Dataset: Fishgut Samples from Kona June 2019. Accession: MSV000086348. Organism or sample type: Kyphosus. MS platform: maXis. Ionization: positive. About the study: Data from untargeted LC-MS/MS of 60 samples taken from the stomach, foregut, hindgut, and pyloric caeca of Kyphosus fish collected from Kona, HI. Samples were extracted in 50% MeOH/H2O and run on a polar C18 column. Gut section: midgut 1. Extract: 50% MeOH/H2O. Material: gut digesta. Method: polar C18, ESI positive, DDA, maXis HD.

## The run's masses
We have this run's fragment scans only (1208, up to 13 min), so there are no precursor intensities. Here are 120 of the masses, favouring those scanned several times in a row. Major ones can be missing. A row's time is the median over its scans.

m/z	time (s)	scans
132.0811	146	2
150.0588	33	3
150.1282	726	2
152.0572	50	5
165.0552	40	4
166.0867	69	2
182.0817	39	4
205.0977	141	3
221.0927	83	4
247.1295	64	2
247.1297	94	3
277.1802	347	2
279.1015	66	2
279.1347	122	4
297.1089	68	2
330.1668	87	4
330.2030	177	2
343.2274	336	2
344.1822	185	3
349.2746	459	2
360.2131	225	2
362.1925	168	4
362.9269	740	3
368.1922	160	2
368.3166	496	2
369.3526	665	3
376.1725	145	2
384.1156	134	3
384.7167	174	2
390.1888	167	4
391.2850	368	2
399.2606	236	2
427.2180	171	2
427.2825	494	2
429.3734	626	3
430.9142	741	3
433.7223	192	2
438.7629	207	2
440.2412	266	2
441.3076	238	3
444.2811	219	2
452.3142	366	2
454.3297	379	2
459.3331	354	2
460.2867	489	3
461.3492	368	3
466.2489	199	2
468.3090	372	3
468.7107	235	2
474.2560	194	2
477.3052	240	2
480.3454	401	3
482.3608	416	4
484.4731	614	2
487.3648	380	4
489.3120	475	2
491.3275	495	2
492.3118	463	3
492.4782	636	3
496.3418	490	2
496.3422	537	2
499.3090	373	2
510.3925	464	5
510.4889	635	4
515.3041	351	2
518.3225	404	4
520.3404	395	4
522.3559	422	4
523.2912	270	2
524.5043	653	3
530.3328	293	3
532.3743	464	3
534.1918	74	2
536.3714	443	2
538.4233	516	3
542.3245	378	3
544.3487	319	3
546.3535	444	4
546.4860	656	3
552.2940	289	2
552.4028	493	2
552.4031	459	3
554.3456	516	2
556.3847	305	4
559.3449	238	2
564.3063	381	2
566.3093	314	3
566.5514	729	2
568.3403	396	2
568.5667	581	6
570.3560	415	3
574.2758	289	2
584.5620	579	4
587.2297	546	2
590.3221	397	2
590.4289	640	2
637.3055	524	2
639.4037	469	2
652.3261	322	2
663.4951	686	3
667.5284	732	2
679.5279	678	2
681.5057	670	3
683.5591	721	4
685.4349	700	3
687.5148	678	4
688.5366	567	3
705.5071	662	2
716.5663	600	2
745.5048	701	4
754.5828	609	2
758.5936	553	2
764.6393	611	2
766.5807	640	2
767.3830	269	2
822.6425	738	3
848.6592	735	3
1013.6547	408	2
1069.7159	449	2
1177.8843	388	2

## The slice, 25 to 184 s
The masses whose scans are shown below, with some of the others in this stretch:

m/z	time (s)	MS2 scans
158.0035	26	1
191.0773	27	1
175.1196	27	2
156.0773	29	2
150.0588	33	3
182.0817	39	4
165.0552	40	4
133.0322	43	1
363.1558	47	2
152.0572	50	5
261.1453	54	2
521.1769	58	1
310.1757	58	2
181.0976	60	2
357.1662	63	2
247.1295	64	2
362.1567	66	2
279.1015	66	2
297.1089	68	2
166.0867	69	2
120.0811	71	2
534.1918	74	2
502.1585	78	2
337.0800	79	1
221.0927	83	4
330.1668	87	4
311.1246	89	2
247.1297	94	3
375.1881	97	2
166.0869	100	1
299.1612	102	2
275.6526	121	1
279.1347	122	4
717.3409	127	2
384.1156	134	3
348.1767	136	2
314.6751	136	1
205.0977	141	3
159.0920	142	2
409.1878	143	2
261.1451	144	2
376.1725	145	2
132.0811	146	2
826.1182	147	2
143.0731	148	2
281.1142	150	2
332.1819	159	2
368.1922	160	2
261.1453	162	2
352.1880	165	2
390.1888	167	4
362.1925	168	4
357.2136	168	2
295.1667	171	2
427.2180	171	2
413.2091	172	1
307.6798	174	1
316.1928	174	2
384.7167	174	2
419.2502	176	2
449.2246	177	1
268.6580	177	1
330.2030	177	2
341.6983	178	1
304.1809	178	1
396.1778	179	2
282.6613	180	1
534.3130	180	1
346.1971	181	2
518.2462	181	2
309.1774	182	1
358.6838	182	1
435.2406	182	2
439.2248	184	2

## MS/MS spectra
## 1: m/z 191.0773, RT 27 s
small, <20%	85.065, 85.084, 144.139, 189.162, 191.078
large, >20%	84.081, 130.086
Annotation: Low-mass fragments fit 130.086 C6H12NO2+. Formula candidates: C5H11N4O4+, score 0.30.

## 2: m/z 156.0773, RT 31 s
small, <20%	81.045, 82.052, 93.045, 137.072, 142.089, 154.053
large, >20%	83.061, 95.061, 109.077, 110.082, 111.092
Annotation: Likely formula C6H9N3O2 ([M+H]+, ion C6H10N3O2+).

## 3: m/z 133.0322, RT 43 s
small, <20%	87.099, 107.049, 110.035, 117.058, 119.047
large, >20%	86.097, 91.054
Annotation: Unassigned.

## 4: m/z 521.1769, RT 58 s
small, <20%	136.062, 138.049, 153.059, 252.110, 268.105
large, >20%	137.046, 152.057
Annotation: Low-mass fragments fit 137.046 C5H5N4O+, 136.062 C5H6N5+.

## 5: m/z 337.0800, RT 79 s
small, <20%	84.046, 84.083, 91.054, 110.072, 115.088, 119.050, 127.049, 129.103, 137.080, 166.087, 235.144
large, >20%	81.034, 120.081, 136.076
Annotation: Low-mass fragments fit 166.087 C9H12NO2+, 136.076 C8H10NO+, 129.103 C6H13N2O+, 120.081 C8H10N+, 110.072 C5H8N3+, 81.034 C5H5O+. Often a marker: 136.076 (tyrosine immonium), 120.081 (phenylalanine immonium); isomers are possible.

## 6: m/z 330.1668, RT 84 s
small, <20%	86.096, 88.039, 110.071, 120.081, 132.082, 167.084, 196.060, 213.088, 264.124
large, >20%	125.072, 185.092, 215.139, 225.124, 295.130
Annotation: Tentatively Asp-Pro-Val, CC(C)C(NC(=O)C1CCCN1C(=O)C(N)CC(=O)O)C(=O)O or a related isomer (C14H23N3O6, [M+H]+).
Annotated peaks: 295.130 C14H19N2O5+ (loss of H2O + NH3); 225.124 C11H17N2O3+; 215.139 C10H19N2O3+; 213.088 C9H13N2O4+; 185.092 C8H13N2O3+; 132.082 C9H10N+; 125.072 C6H9N2O+; 120.081 C8H10N+; 110.071 C5H8N3+; 88.039 C3H6NO2+; 86.096 C5H12N+

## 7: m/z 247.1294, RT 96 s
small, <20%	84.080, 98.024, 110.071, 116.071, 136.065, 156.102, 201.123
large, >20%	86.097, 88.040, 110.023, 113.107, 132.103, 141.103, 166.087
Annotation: Tentatively aspartylleucine, CC(C)CC(NC(=O)C(N)CC(=O)O)C(=O)O or a related isomer (C10H18N2O5, [M+H]+). Likely class: Carboxylic acids and derivatives.
Annotated peaks: 201.123 C9H17N2O3+ (loss of CH2O2); 166.087 C9H12NO2+; 156.102 C8H14NO2+ (loss of C2H5NO3); 141.103 C7H13N2O+; 132.103 C6H14NO2+; 116.071 C5H10NO2+; 113.107 C6H13N2+; 110.023 C5H4NO2+; 98.024 C4H4NO2+; 88.040 C3H6NO2+; 86.097 C5H12N+

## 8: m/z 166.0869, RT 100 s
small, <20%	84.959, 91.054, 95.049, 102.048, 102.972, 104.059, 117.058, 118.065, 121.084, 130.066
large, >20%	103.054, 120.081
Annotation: Likely Phenylalanine, NC(Cc1ccccc1)C(=O)O (C9H11NO2, [M+H]+). Likely class: Carboxylic acids and derivatives.
Possible structures for C9H11NO2 [M+H]+ (probability): Phenylalanine, NC(Cc1ccccc1)C(=O)O 0.88; not listed 0.12
Annotated peaks: 130.066 C9H8N+ (loss of 2 H2O); 120.081 C8H10N+ phenylalanine immonium; 118.065 C8H8N+ (loss of CH4O2); 103.054 C8H7+ (loss of CH5NO2); 95.049 C6H7O+ (loss of C3H5NO); 91.054 C7H7+ benzyl/tropylium

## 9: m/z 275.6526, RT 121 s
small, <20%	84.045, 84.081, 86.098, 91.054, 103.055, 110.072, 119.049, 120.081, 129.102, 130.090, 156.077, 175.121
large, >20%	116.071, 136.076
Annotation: Unassigned.

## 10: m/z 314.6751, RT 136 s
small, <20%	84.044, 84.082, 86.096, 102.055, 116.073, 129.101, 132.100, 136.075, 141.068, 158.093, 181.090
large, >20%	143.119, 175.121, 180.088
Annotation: Low-mass fragments fit 102.055 C4H8NO2+, 86.096 C5H12N+, 84.044 C4H6NO+. Often a marker: 86.096 (leucine or isoleucine immonium), 84.044 (glutamate or glutamine fragment); isomers are possible.

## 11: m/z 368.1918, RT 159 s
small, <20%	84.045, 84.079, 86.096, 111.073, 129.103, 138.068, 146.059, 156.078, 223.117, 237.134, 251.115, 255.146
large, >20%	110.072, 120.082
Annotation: Low-mass fragments fit 129.103 C6H13N2O+, 110.072 C5H8N3+, 86.096 C5H12N+. Often a marker: 110.072 (histidine immonium); isomers are possible.

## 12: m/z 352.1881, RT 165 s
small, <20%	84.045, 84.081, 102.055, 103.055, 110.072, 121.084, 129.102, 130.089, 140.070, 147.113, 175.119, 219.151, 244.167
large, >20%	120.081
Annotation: Low-mass fragments fit 147.113 C6H15N2O2+, 120.081 C8H10N+, 110.072 C5H8N3+, 84.081 C5H10N+, 84.045 C4H6NO+. Often a marker: 120.081 (phenylalanine immonium), 110.072 (histidine immonium); isomers are possible.

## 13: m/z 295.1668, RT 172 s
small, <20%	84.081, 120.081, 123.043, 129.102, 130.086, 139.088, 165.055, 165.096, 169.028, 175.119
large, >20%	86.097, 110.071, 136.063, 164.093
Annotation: Tentative composition C15H23N2O4+. A better scan would help confirm this.
Annotated peaks: 165.055 C9H9O3+; 164.093 C6H14NO4+; 136.063 C7H8N2O+•; 130.086 C6H12NO2+; 129.102 C6H13N2O+; 120.081 C8H10N+; 86.097 C5H12N+; 84.081 C5H10N+

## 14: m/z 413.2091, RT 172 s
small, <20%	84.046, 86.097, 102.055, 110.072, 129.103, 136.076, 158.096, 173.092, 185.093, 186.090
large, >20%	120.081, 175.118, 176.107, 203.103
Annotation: Low-mass fragments fit 173.092 C7H13N2O3+, 136.076 C8H10NO+, 129.103 C6H13N2O+, 120.081 C8H10N+, 110.072 C5H8N3+, 102.055 C4H8NO2+, 86.097 C5H12N+. Often a marker: 120.081 (phenylalanine immonium), 86.097 (leucine or isoleucine immonium); isomers are possible.

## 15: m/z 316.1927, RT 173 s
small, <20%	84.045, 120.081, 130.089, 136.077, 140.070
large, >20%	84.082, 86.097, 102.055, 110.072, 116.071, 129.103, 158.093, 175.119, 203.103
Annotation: Low-mass fragments fit 120.081 C8H10N+, 116.071 C5H10NO2+, 110.072 C5H8N3+, 102.055 C4H8NO2+, 86.097 C5H12N+, 84.082 C5H10N+, 84.045 C4H6NO+. Often a marker: 120.081 (phenylalanine immonium), 110.072 (histidine immonium), 86.097 (leucine or isoleucine immonium); isomers are possible.

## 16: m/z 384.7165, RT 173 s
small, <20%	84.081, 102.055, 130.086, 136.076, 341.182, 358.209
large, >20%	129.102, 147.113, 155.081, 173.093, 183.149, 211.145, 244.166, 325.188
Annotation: Low-mass fragments fit 173.093 C7H13N2O3+, 147.113 C6H15N2O2+, 136.076 C8H10NO+, 129.102 C6H13N2O+, 102.055 C4H8NO2+, 84.081 C5H10N+.

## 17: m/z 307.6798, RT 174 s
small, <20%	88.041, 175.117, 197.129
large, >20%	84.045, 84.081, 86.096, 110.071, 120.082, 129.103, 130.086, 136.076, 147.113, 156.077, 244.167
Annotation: Low-mass fragments fit 86.096 C5H12N+, 84.081 C5H10N+, 84.045 C4H6NO+. Often a marker: 86.096 (leucine or isoleucine immonium), 84.081 (lysine or pipecolate immonium), 84.045 (glutamate or glutamine fragment); isomers are possible.

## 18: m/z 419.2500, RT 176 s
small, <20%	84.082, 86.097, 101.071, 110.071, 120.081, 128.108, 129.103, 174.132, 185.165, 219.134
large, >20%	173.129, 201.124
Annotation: Likely formula C18H34N4O7 ([M+H]+, ion C18H35N4O7+).
Annotated peaks: 219.134 C9H19N2O4+; 201.124 C9H17N2O3+; 173.129 C8H17N2O2+; 129.103 C6H13N2O+; 128.108 C7H14NO+; 110.071 C5H8N3+; 101.071 C4H9N2O+; 86.097 C5H12N+

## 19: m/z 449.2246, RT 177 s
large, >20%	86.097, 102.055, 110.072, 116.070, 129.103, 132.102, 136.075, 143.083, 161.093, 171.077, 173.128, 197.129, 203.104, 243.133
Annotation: Likely formula C18H32N4O9 ([M+H]+, ion C18H33N4O9+).
Possible structures for C18H32N4O9 [M+H]+ (probability): CC(C)CC(NC(=O)C(CCC(=O)O)NC(=O)C(NC(=O)C(N)CO)C(C)O)C(=O)O (in silico) 0.11; CCC(C)C(NC(=O)C(CCC(=O)O)NC(=O)C(NC(=O)C(N)CO)C(C)O)C(=O)O (in silico) 0.05; not listed 0.84
Annotated peaks: 203.104 C8H15N2O4+; 197.129 C10H17N2O2+; 173.128 C8H17N2O2+; 171.077 C7H11N2O3+; 161.093 C6H13N2O3+; 143.083 C6H11N2O2+; 136.075 C6H8N4+•; 132.102 C6H14NO2+; 129.103 C6H13N2O+; 116.070 C5H10NO2+; 110.072 C5H8N3+; 102.055 C4H8NO2+; 86.097 C5H12N+

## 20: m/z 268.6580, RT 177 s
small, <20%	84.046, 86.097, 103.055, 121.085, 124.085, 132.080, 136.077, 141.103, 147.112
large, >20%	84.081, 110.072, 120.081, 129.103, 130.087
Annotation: No confident match or formula.

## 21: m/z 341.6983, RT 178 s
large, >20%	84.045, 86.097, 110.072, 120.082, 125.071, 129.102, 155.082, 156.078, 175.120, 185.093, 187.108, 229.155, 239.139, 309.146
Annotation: Low-mass fragments fit 125.071 C6H9N2O+, 120.082 C8H10N+, 110.072 C5H8N3+, 86.097 C5H12N+, 84.045 C4H6NO+. Often a marker: 120.082 (phenylalanine immonium), 110.072 (histidine immonium), 86.097 (leucine or isoleucine immonium); isomers are possible.

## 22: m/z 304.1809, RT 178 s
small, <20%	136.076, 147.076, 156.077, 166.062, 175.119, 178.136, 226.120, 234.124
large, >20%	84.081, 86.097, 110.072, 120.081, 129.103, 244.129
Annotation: Low-mass fragments fit 156.077 C6H10N3O2+, 129.103 C6H13N2O+, 120.081 C8H10N+, 110.072 C5H8N3+, 86.097 C5H12N+, 84.081 C5H10N+. Often a marker: 120.081 (phenylalanine immonium), 110.072 (histidine immonium), 86.097 (leucine or isoleucine immonium); isomers are possible.

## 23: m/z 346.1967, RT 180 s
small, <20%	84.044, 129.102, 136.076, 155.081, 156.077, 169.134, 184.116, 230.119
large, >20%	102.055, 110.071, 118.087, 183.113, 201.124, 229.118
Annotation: Tentatively Glu-Val-Val, CC(C)C(NC(=O)C(NC(=O)C(N)CCC(=O)O)C(C)C)C(=O)O or a related isomer (C15H27N3O6, [M+H]+).
Possible structures for C15H27N3O6 [M+H]+ (probability): Glu-Val-Val, CC(C)C(NC(=O)C(NC(=O)C(N)CCC(=O)O)C(C)C)C(=O)O 0.37; not listed 0.63
Annotated peaks: 229.118 C10H17N2O4+; 201.124 C9H17N2O3+; 183.113 C9H15N2O2+; 169.134 C9H17N2O+; 156.077 C6H10N3O2+; 136.076 C8H10NO+; 129.102 C6H13N2O+; 118.087 C5H12NO2+; 110.071 C5H8N3+; 102.055 C4H8NO2+; 84.044 C4H6NO+

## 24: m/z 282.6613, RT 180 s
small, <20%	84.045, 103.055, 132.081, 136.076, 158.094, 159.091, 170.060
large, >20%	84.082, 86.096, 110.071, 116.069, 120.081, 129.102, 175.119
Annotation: No annotation.

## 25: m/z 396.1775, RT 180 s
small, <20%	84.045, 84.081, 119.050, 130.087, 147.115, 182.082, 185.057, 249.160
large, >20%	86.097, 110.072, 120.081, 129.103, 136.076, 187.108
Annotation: Tentative composition C18H26N3O7+.
Annotated peaks: 249.160 C14H21N2O2+; 187.108 C8H15N2O3+; 182.082 C9H12NO3+; 136.076 C8H10NO+; 130.087 C6H12NO2+; 129.103 C6H13N2O+; 120.081 C8H10N+; 119.050 C8H7O+; 110.072 C5H8N3+; 86.097 C5H12N+; 84.081 C5H10N+; 84.045 C4H6NO+

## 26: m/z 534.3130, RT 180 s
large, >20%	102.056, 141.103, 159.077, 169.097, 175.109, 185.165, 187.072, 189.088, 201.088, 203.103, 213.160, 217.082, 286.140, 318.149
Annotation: Low-mass fragments fit 159.077 C6H11N2O3+, 141.103 C7H13N2O+, 102.056 C4H8NO2+.

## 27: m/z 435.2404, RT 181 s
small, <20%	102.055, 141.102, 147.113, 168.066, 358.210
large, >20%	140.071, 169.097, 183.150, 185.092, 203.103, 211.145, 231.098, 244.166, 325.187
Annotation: Likely magnesium adduct ion: MgC15H38N3O8Na+.

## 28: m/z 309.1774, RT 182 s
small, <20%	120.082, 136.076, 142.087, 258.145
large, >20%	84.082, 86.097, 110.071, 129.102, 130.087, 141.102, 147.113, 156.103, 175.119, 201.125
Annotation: Low-mass fragments fit 156.103 C8H14NO2+, 147.113 C6H15N2O2+, 142.087 C7H12NO2+, 141.102 C7H13N2O+, 130.087 C6H12NO2+, 129.102 C6H13N2O+, 86.097 C5H12N+, 84.082 C5H10N+. Often a marker: 86.097 (leucine or isoleucine immonium), 84.082 (lysine or pipecolate immonium); isomers are possible. Formula candidates: C11H25N4O6+, score 0.36.

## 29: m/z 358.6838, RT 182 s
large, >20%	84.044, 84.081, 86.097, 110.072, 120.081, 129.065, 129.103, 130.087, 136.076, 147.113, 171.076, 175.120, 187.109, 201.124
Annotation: Low-mass fragments fit 147.113 C6H15N2O2+, 136.076 C8H10NO+, 129.103 C6H13N2O+, 120.081 C8H10N+, 110.072 C5H8N3+, 86.097 C5H12N+, 84.081 C5H10N+, 84.044 C4H6NO+. Often a marker: 136.076 (tyrosine immonium), 120.081 (phenylalanine immonium), 110.072 (histidine immonium); isomers are possible.

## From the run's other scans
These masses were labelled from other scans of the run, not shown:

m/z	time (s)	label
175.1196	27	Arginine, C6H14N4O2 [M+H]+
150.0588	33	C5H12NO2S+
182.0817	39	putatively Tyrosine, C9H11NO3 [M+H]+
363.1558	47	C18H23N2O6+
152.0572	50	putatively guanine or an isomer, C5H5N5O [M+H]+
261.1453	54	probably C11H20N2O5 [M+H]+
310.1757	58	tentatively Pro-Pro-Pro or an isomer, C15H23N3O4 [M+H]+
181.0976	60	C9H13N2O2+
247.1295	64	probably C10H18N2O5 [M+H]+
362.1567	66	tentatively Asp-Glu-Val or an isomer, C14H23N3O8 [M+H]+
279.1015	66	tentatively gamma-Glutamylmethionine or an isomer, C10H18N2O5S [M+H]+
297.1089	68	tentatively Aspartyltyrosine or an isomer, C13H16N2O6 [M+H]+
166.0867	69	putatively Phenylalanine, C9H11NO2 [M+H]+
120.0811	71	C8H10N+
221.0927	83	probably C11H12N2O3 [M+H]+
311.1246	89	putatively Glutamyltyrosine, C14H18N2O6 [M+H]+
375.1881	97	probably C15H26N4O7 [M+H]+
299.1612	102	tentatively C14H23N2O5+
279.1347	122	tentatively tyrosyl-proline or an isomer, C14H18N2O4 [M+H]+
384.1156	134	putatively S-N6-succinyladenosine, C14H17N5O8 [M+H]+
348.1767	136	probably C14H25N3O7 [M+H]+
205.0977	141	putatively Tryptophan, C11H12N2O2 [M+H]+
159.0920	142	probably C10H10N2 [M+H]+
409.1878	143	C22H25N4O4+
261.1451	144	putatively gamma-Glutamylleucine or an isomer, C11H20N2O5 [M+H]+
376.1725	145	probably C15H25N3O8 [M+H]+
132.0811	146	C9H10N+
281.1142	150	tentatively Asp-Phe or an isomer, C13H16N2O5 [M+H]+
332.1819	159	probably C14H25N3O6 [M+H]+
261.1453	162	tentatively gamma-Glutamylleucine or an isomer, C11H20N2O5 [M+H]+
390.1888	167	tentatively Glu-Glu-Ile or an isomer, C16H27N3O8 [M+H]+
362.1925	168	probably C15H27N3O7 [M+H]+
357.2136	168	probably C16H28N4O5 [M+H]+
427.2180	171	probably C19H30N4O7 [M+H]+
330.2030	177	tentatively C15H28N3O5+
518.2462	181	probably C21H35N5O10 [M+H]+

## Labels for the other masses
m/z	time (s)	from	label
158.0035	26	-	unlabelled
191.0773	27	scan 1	unlabelled
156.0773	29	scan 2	probably C6H9N3O2 [M+H]+
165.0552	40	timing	probably [M+H-NH3]+ of the molecule that gives 182.0817 (putatively Tyrosine)
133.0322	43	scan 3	unlabelled
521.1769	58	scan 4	unlabelled
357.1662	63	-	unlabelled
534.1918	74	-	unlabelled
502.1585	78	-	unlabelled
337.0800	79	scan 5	unlabelled
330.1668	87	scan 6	tentatively Asp-Pro-Val or an isomer, C14H23N3O6 [M+H]+
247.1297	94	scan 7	tentatively aspartylleucine or an isomer, C10H18N2O5 [M+H]+
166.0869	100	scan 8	likely Phenylalanine, C9H11NO2 [M+H]+
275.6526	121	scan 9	unlabelled
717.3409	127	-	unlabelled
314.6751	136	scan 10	unlabelled
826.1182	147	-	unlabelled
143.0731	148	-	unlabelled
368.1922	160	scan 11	unlabelled
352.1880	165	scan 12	unlabelled
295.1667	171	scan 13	tentatively C15H23N2O4+
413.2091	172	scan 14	unlabelled
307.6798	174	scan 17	unlabelled
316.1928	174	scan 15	unlabelled
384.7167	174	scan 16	unlabelled
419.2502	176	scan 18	probably C18H34N4O7 [M+H]+
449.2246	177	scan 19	probably C18H32N4O9 [M+H]+
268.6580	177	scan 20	unlabelled
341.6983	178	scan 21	unlabelled
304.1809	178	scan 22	unlabelled
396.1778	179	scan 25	tentatively C18H26N3O7+
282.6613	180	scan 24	unlabelled
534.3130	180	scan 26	unlabelled
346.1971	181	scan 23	tentatively Glu-Val-Val or an isomer, C15H27N3O6 [M+H]+
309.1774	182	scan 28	unlabelled
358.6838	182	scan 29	unlabelled
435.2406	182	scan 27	probably a magnesium adduct ion
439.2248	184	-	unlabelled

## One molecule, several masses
- At 39 s, 2 masses probably come from one molecule, putatively Tyrosine (C9H11NO3): 182.0817 [M+H]+ and 165.0552 [M+H-NH3]+.